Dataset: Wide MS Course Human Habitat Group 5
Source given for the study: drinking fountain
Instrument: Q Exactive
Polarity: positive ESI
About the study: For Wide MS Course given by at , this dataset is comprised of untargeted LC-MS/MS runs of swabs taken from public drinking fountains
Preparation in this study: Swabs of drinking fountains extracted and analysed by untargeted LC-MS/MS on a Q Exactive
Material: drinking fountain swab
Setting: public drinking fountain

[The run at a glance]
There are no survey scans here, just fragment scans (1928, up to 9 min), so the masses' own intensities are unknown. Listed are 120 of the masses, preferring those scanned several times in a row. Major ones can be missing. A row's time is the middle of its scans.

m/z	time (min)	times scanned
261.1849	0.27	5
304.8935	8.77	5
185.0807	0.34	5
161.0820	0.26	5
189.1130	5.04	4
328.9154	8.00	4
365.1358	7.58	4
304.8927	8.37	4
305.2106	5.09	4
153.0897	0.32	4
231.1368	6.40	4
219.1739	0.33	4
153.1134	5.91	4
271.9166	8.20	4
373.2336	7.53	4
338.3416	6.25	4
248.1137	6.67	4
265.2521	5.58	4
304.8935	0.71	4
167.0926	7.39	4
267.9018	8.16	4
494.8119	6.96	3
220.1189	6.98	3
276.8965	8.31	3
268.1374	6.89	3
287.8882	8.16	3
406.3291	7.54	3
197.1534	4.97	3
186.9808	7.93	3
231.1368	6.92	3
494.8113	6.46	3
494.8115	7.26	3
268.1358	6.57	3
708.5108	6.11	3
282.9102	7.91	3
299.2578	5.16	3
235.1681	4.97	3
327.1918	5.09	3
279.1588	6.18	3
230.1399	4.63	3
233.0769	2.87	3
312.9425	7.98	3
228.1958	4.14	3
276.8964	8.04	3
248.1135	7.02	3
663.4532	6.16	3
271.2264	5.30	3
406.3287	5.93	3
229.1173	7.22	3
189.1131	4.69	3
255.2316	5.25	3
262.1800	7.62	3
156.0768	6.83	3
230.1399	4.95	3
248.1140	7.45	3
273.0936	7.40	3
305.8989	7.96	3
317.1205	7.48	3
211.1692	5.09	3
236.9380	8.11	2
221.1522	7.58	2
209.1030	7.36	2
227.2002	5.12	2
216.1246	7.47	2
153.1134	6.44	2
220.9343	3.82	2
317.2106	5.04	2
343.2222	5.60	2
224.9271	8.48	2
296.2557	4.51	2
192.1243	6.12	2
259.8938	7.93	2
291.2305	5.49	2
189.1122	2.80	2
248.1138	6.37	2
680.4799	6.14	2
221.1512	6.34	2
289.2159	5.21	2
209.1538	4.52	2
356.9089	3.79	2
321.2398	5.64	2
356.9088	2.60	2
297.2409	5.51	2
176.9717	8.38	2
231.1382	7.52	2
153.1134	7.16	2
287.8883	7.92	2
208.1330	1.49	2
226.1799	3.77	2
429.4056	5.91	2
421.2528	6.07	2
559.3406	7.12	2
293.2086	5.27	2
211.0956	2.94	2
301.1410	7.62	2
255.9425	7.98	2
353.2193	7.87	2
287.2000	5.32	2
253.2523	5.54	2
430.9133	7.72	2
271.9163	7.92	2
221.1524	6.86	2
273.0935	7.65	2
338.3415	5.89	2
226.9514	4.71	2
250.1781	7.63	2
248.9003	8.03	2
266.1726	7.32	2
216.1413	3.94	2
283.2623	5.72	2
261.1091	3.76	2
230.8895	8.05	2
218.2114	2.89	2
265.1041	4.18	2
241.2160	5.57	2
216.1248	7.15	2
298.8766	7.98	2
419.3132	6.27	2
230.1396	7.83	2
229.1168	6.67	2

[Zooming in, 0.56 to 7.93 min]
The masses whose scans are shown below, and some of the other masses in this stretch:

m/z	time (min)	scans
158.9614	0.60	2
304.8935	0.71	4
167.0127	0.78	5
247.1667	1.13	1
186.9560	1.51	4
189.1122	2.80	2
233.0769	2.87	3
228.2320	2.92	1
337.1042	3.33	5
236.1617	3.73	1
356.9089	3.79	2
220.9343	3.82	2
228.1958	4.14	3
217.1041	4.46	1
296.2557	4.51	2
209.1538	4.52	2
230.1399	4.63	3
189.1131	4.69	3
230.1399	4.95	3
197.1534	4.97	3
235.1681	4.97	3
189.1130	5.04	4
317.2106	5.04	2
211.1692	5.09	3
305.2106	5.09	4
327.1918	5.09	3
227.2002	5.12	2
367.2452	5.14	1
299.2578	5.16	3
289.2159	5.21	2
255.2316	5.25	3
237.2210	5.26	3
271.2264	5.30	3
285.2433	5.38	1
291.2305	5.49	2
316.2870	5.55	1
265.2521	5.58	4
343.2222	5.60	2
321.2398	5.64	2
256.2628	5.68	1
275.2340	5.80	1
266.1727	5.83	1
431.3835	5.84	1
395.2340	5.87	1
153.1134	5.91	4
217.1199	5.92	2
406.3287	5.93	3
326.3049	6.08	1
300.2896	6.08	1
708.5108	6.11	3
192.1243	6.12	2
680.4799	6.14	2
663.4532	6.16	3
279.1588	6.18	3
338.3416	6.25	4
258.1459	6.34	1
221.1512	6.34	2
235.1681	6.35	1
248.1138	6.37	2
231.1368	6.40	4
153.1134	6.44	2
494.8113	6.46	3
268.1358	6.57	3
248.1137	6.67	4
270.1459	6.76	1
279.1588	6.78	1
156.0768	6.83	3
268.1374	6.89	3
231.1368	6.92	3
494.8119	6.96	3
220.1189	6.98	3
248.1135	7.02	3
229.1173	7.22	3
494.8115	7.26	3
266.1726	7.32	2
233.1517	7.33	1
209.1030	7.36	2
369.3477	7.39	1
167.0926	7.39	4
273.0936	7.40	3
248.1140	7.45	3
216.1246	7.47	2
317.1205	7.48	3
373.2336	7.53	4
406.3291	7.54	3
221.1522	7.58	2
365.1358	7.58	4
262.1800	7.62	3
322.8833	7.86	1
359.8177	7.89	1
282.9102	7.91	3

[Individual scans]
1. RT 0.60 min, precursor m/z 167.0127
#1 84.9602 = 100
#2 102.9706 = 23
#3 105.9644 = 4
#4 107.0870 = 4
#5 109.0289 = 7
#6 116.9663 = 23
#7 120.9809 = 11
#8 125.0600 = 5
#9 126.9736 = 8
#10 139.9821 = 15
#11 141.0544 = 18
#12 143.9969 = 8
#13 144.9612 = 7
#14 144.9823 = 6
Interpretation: Reads as inorganic or metal-containing ion.

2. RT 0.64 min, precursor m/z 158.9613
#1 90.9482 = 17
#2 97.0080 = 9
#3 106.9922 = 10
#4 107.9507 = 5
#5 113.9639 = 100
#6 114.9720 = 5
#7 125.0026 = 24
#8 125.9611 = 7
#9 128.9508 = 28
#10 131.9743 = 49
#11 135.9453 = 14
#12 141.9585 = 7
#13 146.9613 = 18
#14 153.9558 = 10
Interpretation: Reads as salt cluster ion.

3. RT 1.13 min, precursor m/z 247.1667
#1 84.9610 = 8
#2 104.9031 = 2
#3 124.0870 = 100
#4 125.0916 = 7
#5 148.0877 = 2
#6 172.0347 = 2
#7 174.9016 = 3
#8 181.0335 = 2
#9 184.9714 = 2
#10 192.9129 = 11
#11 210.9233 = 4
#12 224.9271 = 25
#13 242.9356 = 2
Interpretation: Tentative composition C12H19N6+.
Fragment ions:
- 124.0870: C6H10N3+

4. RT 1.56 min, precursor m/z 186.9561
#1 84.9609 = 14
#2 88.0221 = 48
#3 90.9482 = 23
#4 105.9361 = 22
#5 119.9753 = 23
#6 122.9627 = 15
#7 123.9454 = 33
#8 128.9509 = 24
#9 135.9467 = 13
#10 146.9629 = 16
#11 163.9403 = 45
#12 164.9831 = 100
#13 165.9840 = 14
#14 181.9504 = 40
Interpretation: Reads as inorganic or metal-containing ion.

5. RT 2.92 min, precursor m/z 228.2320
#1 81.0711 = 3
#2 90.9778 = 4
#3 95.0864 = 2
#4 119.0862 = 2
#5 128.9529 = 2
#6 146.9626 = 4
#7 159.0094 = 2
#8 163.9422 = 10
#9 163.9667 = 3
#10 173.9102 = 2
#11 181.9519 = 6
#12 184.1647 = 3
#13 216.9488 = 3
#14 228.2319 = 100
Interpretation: Tentative composition C14H30NO+. This spectrum alone may not be enough to confirm it.

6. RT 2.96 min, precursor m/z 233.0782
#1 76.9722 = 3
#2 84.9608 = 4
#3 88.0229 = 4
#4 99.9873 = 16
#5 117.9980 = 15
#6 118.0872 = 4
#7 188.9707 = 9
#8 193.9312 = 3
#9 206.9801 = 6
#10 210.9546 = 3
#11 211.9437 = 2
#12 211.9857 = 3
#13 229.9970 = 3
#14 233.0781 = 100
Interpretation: Composition C11H14NaO4+; not identified further. This ion alone may not settle the call.

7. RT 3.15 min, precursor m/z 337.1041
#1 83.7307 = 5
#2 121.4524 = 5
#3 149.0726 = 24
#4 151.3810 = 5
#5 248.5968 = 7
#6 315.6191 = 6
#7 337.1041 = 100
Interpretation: Composition C18H18NaO5+; not identified further. This ion alone may not settle the call.

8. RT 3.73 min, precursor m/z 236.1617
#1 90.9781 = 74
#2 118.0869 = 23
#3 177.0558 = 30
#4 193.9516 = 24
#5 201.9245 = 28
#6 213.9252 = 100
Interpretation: Reads as inorganic or metal-containing ion.

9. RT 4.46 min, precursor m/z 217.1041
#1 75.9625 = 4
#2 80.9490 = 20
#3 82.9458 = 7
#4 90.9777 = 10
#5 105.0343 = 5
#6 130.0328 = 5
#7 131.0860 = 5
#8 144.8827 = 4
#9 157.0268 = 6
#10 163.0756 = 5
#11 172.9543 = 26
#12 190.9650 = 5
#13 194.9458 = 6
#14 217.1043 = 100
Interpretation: Reads as inorganic or metal-containing ion.

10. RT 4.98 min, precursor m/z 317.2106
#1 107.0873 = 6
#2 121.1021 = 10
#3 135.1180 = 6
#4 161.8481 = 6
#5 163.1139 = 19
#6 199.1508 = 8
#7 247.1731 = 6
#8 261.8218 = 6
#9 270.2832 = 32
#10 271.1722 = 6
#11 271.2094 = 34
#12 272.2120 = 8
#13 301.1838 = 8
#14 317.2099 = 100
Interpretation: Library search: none. No formula scored well. By mass alone: 121.1021 C9H13+.

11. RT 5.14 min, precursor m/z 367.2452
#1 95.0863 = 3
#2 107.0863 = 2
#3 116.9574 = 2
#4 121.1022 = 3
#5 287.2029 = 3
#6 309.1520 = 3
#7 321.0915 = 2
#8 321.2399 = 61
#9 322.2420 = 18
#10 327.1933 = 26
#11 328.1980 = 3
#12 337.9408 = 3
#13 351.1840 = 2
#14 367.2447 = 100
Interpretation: Likely bempedoic acid, CC(C)(CCCCCC(O)CCCCCC(C)(C)C(=O)O)C(=O)O or a close isomer (C19H36O5, [M+Na]+).
Fragment ions:
- 95.0863: C7H11+
- 121.1022: C9H13+
- 321.2399: C18H34NaO3+ (loss of CH2O2)
- 367.2447: C19H36NaO5+ precursor

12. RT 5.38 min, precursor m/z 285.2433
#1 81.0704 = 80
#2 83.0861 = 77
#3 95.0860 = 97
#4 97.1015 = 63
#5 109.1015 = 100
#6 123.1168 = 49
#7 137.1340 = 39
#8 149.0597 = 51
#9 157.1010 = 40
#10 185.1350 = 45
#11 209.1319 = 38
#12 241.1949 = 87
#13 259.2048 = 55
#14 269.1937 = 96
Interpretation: Tentative composition C17H33O3+.

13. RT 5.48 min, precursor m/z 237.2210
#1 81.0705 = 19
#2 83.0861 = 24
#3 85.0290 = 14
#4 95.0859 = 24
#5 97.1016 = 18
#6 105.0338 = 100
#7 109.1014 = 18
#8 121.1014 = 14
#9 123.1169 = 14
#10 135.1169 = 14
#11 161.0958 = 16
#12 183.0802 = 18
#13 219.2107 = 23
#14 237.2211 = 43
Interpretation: Composition C16H29O+; not identified further.
Fragment ions:
- 81.0705: C6H9+
- 83.0861: C6H11+
- 95.0859: C7H11+
- 97.1016: C7H13+
- 109.1014: C8H13+
- 121.1014: C9H13+
- 123.1169: C9H15+
- 135.1169: C10H15+
- 219.2107: C16H27+ (loss of H2O)
- 237.2211: C16H29O+ precursor

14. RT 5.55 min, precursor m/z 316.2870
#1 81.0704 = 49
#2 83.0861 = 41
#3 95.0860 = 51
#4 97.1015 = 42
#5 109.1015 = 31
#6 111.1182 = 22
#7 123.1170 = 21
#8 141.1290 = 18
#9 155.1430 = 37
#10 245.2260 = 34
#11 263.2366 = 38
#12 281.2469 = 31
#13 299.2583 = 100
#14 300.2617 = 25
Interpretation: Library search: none. No formula scored well. By mass alone: 109.1015 C8H13+, 97.1015 C7H13+, 95.0860 C7H11+, 83.0861 C6H11+, 81.0704 C6H9+.

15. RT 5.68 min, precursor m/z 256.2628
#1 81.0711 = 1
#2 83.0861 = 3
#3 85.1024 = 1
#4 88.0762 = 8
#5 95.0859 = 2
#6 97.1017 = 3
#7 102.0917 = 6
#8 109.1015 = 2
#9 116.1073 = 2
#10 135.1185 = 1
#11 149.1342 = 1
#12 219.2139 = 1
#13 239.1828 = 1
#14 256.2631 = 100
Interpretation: Likely Palmitamide, CCCCCCCCCCCCCCCC(N)=O or a close isomer (C16H33NO, [M+H]+). Class: Fatty Acyls.
Fragment ions:
- 83.0861: C6H11+
- 88.0762: C4H10NO+
- 95.0859: C7H11+
- 97.1017: C7H13+
- 102.0917: C5H12NO+
- 109.1015: C8H13+
- 116.1073: C6H14NO+
- 256.2631: C16H34NO+ precursor

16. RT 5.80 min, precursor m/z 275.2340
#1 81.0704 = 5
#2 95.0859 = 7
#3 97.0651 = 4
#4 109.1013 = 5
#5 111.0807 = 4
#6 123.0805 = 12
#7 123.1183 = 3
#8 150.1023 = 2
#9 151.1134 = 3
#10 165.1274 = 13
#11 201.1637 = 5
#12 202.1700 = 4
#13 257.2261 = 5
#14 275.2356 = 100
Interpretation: Composition C17H32NaO+; not identified further. This ion alone may not settle the call.

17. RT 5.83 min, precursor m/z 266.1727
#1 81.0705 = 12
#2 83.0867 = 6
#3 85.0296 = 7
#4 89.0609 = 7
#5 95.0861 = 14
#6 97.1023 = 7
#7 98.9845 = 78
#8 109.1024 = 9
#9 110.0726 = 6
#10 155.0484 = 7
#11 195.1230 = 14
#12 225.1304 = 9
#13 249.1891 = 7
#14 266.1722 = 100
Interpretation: C13H25NNaO3+; most likely C13H25NO3 as [M+Na]+. No structure assigned. Class: Fatty Acyls. This ion alone may not settle the call.
Fragment ions:
- 81.0705: C6H9+
- 83.0867: C6H11+
- 85.0296: C4H5O2+
- 95.0861: C7H11+
- 97.1023: C7H13+
- 109.1024: C8H13+
- 266.1722: C13H25NNaO3+ precursor

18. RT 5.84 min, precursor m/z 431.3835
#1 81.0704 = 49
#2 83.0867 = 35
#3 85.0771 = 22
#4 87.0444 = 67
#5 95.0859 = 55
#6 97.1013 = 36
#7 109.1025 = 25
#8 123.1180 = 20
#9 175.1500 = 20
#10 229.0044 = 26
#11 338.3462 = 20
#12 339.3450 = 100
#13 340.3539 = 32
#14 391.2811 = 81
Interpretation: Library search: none. No formula scored well. By mass alone: 97.1013 C7H13+, 95.0859 C7H11+, 87.0444 C4H7O2+, 81.0704 C6H9+.

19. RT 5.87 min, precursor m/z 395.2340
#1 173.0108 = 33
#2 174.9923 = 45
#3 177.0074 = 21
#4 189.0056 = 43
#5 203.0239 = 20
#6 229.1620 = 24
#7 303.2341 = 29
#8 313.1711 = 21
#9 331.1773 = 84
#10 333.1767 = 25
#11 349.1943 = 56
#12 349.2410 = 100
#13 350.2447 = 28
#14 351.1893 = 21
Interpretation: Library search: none. No formula scored well. Losses from the precursor: C2H6O to 349.1943.

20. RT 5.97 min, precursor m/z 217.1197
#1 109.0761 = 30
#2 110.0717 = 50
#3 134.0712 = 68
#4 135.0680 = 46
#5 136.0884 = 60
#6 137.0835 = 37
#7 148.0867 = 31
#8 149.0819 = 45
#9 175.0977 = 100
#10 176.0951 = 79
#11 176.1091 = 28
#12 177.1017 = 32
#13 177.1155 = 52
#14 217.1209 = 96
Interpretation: Tentative composition C10H13N6+. This spectrum alone may not be enough to confirm it.

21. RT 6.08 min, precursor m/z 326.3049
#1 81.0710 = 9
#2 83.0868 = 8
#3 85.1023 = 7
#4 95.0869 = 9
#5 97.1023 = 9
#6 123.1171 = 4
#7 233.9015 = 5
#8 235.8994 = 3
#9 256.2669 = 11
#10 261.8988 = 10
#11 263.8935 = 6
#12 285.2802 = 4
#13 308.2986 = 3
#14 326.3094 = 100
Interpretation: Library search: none. No formula scored well. By mass alone: 123.1171 C9H15+.

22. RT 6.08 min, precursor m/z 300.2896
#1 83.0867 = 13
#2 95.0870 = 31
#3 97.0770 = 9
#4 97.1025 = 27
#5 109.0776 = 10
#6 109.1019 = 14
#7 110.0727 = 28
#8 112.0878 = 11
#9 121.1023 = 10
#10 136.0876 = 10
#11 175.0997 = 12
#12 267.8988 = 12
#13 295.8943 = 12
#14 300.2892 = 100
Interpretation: Composition C18H38NO2+; not identified further. Possibly formed in the source.

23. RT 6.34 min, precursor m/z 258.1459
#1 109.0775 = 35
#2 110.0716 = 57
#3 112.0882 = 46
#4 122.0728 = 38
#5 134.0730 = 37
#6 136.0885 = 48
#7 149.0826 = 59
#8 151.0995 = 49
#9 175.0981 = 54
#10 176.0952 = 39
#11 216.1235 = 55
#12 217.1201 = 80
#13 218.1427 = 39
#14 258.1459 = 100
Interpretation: Tentative composition C12H16N7+. This ion alone may not settle the call.

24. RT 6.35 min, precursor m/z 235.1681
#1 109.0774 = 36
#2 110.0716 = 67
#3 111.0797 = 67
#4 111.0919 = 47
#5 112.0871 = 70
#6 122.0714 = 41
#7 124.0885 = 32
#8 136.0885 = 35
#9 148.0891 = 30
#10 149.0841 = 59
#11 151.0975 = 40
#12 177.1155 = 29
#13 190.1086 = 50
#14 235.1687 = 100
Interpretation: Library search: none. No formula scored well. By mass alone: 122.0714 C6H8N3+, 112.0871 C5H10N3+, 110.0716 C5H8N3+.

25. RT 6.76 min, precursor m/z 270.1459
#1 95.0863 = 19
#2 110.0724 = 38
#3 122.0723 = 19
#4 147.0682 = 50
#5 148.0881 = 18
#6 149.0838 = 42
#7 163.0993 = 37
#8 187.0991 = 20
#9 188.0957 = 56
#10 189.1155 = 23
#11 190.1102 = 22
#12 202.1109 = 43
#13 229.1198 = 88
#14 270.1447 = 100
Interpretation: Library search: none. No formula scored well. By mass alone: 95.0863 C7H11+.

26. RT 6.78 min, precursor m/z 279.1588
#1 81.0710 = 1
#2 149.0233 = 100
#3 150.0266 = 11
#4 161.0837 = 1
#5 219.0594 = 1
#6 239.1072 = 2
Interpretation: C16H23O4+; most likely C16H22O4 as [M+H]+. No structure assigned. Class: Benzene and substituted derivatives.
Fragment ions:
- 149.0233: C8H5O3+

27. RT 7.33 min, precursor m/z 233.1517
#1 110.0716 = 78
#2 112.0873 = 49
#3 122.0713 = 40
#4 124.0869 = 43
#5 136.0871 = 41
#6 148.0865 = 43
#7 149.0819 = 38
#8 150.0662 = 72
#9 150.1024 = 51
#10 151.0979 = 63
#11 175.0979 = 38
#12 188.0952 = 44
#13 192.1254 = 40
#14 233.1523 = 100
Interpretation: Tentative composition C11H17N6+. This ion alone may not settle the call.
Fragment ions:
- 110.0716: C5H8N3+
- 112.0873: C5H10N3+
- 122.0713: C6H8N3+
- 124.0869: C6H10N3+
- 136.0871: C7H10N3+ (loss of C4H7N3)
- 148.0865: C8H10N3+ (loss of C3H7N3)
- 149.0819: C7H9N4+ (loss of C4H8N2)
- 150.1024: C8H12N3+ (loss of C3H5N3)
- 151.0979: C7H11N4+ (loss of C4H6N2)
- 175.0979: C9H11N4+ (loss of C2H6N2)
- 192.1254: C9H14N5+ (loss of C2H3N)
- 233.1523: C11H17N6+ precursor

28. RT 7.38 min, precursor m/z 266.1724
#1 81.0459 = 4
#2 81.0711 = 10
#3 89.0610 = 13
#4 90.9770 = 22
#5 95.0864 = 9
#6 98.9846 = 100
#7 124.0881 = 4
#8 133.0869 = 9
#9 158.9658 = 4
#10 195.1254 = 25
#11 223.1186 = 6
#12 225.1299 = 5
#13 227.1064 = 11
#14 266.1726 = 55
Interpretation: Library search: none. No formula scored well. By mass alone: 133.0869 C6H13O3+, 95.0864 C7H11+.

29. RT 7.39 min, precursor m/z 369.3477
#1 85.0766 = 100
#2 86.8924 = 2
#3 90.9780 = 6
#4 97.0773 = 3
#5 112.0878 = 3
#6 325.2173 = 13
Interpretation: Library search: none. Candidate ion formulas, none certain: C22H45N2O2+ 0.39. By mass alone: 85.0766 C4H9N2+.

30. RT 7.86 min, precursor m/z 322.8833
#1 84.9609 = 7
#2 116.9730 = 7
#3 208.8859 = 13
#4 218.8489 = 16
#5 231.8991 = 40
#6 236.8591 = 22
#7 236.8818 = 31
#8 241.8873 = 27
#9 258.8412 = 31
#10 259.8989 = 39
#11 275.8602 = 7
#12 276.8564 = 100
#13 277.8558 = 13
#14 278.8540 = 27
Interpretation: Reads as inorganic or metal-containing ion.

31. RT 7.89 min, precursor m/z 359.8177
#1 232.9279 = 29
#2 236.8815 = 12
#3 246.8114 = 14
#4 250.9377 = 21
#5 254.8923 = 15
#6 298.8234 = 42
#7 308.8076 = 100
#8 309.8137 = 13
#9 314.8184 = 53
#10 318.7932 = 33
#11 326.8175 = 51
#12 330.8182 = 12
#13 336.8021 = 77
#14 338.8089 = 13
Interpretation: Reads as inorganic or metal-containing ion.

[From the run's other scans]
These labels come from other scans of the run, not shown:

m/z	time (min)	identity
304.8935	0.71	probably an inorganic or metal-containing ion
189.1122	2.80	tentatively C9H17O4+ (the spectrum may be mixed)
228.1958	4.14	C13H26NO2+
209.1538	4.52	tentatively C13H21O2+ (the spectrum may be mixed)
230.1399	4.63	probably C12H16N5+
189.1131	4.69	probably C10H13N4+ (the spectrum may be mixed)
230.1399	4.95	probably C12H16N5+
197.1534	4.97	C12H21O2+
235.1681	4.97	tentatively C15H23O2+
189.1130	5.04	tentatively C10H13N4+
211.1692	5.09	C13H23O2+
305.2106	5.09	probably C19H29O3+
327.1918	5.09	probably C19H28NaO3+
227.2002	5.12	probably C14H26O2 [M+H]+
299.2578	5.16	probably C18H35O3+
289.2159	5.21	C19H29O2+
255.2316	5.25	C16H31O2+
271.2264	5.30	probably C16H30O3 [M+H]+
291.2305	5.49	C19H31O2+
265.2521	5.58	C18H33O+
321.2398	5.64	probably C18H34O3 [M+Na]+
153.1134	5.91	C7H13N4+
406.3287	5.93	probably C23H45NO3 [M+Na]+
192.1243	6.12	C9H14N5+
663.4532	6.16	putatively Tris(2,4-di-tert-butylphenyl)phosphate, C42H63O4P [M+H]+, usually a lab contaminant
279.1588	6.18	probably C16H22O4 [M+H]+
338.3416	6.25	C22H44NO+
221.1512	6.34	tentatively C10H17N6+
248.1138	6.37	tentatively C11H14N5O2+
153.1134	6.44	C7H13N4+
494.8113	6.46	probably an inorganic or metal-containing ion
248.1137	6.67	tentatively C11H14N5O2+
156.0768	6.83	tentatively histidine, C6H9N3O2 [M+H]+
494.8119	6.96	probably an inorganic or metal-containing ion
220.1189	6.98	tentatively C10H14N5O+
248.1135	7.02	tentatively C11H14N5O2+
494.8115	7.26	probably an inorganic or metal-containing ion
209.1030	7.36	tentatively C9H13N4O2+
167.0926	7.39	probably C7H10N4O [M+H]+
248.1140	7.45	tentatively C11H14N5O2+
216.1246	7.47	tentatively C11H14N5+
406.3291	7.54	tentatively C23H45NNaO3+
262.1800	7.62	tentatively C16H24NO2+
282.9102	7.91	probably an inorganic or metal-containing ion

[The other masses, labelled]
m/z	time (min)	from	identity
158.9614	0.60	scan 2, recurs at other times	probably a salt cluster ion (perhaps background, or a peak's tail)
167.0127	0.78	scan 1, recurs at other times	probably an inorganic or metal-containing ion (perhaps background, or a peak's tail)
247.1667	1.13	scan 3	tentatively C12H19N6+
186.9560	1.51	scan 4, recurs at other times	probably an inorganic or metal-containing ion (perhaps background, or a peak's tail)
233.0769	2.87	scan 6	probably C11H14NaO4+
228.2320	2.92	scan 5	tentatively C14H30NO+
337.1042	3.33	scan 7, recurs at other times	probably C18H18NaO5+ (perhaps background, or a peak's tail)
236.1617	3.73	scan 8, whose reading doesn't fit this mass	not assigned
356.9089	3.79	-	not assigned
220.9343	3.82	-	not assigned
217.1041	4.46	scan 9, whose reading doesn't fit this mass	not assigned
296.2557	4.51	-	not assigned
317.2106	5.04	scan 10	not assigned
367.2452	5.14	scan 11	likely bempedoic acid or an isomer, C19H36O5 [M+Na]+
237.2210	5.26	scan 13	C16H29O+
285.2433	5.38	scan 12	tentatively C17H33O3+
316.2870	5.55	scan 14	not assigned
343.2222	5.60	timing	probably [M+2Na-H]+ of the molecule that gives 321.2398 (C18H34O3)
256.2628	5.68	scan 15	likely Palmitamide or an isomer, C16H33NO [M+H]+, usually a lab contaminant
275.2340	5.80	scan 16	probably C17H32NaO+
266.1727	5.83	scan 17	probably C13H25NO3 [M+Na]+
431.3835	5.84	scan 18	not assigned
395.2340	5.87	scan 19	not assigned
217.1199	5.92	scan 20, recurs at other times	tentatively C10H13N6+ (perhaps background, or a peak's tail)
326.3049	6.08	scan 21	not assigned
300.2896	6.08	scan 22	probably C18H38NO2+
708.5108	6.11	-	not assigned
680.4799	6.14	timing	probably [M+NH4]+ of the molecule that gives 663.4532 (putatively Tris(2,4-di-tert-butylphenyl)phosphate), usually a lab contaminant
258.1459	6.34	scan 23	tentatively C12H16N7+
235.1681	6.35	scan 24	not assigned
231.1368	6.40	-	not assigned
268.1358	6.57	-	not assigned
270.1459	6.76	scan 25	not assigned
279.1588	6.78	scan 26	probably C16H22O4 [M+H]+
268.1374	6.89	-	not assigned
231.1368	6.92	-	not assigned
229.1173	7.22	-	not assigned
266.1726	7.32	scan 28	not assigned
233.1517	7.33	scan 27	tentatively C11H17N6+
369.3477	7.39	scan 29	not assigned
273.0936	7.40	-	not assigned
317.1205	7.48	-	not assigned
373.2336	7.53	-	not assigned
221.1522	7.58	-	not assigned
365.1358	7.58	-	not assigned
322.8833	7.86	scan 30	probably an inorganic or metal-containing ion
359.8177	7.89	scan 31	probably an inorganic or metal-containing ion

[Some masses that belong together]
- At 5.64 min, 2 masses probably come from one molecule, C18H34O3: 321.2398 [M+Na]+ and 343.2222 [M+2Na-H]+.
- At 6.16 min, 2 masses probably come from one molecule, putatively Tris(2,4-di-tert-butylphenyl)phosphate (C42H63O4P), usually a lab contaminant: 663.4532 [M+H]+ and 680.4799 [M+NH4]+.